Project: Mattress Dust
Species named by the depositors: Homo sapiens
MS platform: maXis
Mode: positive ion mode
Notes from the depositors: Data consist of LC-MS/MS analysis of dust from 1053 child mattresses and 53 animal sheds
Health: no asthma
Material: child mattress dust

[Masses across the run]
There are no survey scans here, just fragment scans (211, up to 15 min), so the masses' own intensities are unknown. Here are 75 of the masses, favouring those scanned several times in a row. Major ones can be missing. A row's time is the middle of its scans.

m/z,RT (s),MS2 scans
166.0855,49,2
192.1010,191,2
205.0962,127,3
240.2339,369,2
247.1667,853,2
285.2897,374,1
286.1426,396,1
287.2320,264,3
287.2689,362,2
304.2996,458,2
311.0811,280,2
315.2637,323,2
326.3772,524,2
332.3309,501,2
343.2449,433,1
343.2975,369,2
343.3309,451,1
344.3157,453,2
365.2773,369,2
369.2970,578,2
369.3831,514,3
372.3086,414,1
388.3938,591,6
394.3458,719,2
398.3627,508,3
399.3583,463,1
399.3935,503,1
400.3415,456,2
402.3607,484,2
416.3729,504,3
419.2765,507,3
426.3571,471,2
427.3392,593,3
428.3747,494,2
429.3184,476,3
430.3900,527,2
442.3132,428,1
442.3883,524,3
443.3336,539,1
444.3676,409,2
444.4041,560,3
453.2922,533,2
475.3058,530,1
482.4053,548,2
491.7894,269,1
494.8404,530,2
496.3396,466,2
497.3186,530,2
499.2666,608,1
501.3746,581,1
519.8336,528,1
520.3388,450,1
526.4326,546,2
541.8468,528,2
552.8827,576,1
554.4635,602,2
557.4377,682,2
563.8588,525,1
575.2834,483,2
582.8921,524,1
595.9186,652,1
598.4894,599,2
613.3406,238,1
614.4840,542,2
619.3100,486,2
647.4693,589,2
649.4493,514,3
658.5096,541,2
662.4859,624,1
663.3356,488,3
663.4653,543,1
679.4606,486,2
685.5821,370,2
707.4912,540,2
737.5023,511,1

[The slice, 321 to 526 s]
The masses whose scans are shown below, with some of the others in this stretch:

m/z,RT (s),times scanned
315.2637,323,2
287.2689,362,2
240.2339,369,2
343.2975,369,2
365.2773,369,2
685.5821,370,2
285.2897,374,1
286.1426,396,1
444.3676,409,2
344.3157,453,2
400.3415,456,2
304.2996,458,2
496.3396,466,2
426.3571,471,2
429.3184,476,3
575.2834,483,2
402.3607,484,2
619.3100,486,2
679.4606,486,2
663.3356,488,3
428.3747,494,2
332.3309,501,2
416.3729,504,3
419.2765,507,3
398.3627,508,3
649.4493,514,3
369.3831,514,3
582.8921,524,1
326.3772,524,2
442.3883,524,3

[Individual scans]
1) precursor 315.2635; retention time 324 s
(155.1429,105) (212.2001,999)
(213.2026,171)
Fragments: 212.2001 C13H26NO+, 155.1429 C10H19O+. Tentatively 2-[3-(decanoylamino)propyl-dimethylazaniumyl]acetate, CCCCCCCCCC(=O)NCCC[N+](C)(C)CC(=O)[O-] (C17H34N2O3, [M+H]+). (p = 0.54).
Chance of each structure for C17H34N2O3 [M+H]+:
- 2-[3-(decanoylamino)propyl-dimethylazaniumyl]acetate, CCCCCCCCCC(=O)NCCC[N+](C)(C)CC(=O)[O-]: 0.54
- none of these: 0.46

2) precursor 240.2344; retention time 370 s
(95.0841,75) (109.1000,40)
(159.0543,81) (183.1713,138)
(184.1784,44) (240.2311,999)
Best ion formula, uncertain: C15H30NO+. A better scan would help confirm this.

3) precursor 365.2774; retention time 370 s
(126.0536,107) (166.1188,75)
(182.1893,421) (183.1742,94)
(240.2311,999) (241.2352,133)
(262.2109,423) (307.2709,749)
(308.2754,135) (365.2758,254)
Assigned product ions: 262.2109 C15H29NNaO+, 240.2311 C15H30NO+. Likely Lauramidopropyl betaine, CCCCCCCCCCCC(=O)NCCC[N+](C)(C)CC(=O)[O-] or a close isomer (C19H38N2O3, [M+Na]+). (p = 0.76) Likely class: Carboxylic acids and derivatives.

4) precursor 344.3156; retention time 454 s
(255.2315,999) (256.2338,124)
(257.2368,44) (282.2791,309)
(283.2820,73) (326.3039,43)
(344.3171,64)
Peaks explained: 326.3039 C20H40NO2+, 282.2791 C18H36NO+, 255.2315 C16H31O2+. Best ion formula, uncertain: C20H42NO3+. (p = 0.74)

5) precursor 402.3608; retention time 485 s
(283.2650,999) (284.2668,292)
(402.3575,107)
Best ion formula, uncertain: C23H48NO4+. (p = 0.63).
Chance of each structure for C23H48NO4 [M]+:
- 2-hexadecanoyloxyethyl-bis(2-hydroxyethyl)-methylazanium, CCCCCCCCCCCCCCCC(=O)OCC[N+](C)(CCO)CCO: 0.47
- none of these: 0.53

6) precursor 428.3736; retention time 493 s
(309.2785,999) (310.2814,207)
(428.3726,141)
Tentatively CCCCCCCCC=CCCCCCCCC(=O)OCC[N+](C)(CCO)CCO or a related isomer (C25H50NO4, [M]+). (p = 0.59)

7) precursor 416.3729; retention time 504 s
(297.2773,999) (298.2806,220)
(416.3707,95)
Best ion formula, uncertain: C24H50NO4+. (p = 0.75).
Chance of each structure for C24H50NO4 [M]+:
- CCCCCCCCCCCCCCCCC(=O)OCC[N+](C)(CCO)CCO (in silico): 0.11
- none of these: 0.89

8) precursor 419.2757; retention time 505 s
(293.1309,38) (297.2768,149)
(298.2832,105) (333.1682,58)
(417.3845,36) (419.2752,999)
Best ion formula, uncertain: C23H40NaO5+. Another ion of the same compound would help confirm this. (p = 0.66)

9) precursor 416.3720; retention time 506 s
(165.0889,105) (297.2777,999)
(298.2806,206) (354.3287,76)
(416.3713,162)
The ion is C24H50NO4+. A better scan would help confirm this. (p = 0.97)

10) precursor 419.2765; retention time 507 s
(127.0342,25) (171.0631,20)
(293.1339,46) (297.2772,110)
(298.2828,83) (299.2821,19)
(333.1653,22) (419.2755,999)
Best ion formula, uncertain: C23H40NaO5+. Another ion of the same compound would help confirm this. (p = 0.73)

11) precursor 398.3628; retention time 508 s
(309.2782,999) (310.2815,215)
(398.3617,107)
Tentatively CCCCCCCCC=CCCCCCCCC(=O)OCC[N+](C)(C)CCO or a related isomer (C24H48NO3, [M]+). (p = 0.58) Likely class: Fatty Acyls.

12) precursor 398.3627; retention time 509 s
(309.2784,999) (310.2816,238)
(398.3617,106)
Tentatively CCCCCCCCC=CCCCCCCCC(=O)OCC[N+](C)(C)CCO or a related isomer (C24H48NO3, [M]+). (p = 0.58) Likely class: Fatty Acyls.

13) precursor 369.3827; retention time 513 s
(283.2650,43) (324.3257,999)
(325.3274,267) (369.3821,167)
Likely Stearamidopropyl dimethylamine, CCCCCCCCCCCCCCCCCC(=O)NCCCN(C)C or a close isomer (C23H48N2O, [M+H]+). (p = 0.80) Likely class: Fatty Acyls.

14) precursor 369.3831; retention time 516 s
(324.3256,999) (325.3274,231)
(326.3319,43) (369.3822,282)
Likely Stearamidopropyl dimethylamine, CCCCCCCCCCCCCCCCCC(=O)NCCCN(C)C or a close isomer (C23H48N2O, [M+H]+). (p = 0.80) Likely class: Fatty Acyls.

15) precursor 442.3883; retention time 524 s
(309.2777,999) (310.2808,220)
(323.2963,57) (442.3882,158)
Best ion formula, uncertain: C26H52NO4+. A better scan would help confirm this. (p = 0.87)

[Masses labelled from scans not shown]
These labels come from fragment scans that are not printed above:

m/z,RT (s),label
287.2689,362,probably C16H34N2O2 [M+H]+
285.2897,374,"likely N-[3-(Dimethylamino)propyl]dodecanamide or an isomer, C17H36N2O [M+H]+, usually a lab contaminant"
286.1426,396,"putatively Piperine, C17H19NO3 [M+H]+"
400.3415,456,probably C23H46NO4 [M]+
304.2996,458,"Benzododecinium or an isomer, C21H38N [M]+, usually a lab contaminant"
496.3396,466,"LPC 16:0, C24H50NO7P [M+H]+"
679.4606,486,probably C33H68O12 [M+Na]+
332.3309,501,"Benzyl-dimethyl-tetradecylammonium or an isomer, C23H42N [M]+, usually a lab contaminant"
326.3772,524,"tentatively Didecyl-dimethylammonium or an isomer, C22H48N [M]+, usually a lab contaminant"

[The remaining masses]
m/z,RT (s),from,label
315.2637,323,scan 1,"tentatively 2-[3-(decanoylamino)propyl-dimethylazaniumyl]acetate, C17H34N2O3 [M+H]+, usually a lab contaminant"
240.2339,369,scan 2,tentatively C15H30NO+
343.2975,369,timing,"probably [M+H]+ of the molecule that gives 365.2773 (likely Lauramidopropyl betaine or an isomer), usually a lab contaminant"
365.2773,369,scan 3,"likely Lauramidopropyl betaine or an isomer, C19H38N2O3 [M+Na]+, usually a lab contaminant"
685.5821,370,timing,"probably [2M+H]+ of the molecule that gives 365.2773 (likely Lauramidopropyl betaine or an isomer), usually a lab contaminant"
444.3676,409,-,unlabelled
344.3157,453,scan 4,tentatively C20H42NO3+
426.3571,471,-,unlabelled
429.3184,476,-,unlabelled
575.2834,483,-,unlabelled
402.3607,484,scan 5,tentatively C23H48NO4+
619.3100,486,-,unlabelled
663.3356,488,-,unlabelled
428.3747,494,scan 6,"tentatively CCCCCCCCC=CCCCCCCCC(=O)OCC[N+](C)(CCO)CCO or an isomer, C25H50NO4 [M]+, usually a lab contaminant"
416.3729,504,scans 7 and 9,tentatively C24H50NO4+
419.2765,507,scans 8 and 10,tentatively C23H40NaO5+
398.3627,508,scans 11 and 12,"tentatively CCCCCCCCC=CCCCCCCCC(=O)OCC[N+](C)(C)CCO or an isomer, C24H48NO3 [M]+, usually a lab contaminant"
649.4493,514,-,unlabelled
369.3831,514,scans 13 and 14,"likely Stearamidopropyl dimethylamine or an isomer, C23H48N2O [M+H]+, usually a lab contaminant"
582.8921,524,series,"probably an ethoxylated polymer, in a series 44.026 Da apart in neutral mass"
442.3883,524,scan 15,tentatively C26H52NO4+

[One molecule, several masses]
- At 369 s, 3 masses probably come from one molecule, likely Lauramidopropyl betaine or an isomer (C19H38N2O3), usually a lab contaminant: 365.2773 [M+Na]+, 343.2975 [M+H]+ and 685.5821 [2M+H]+.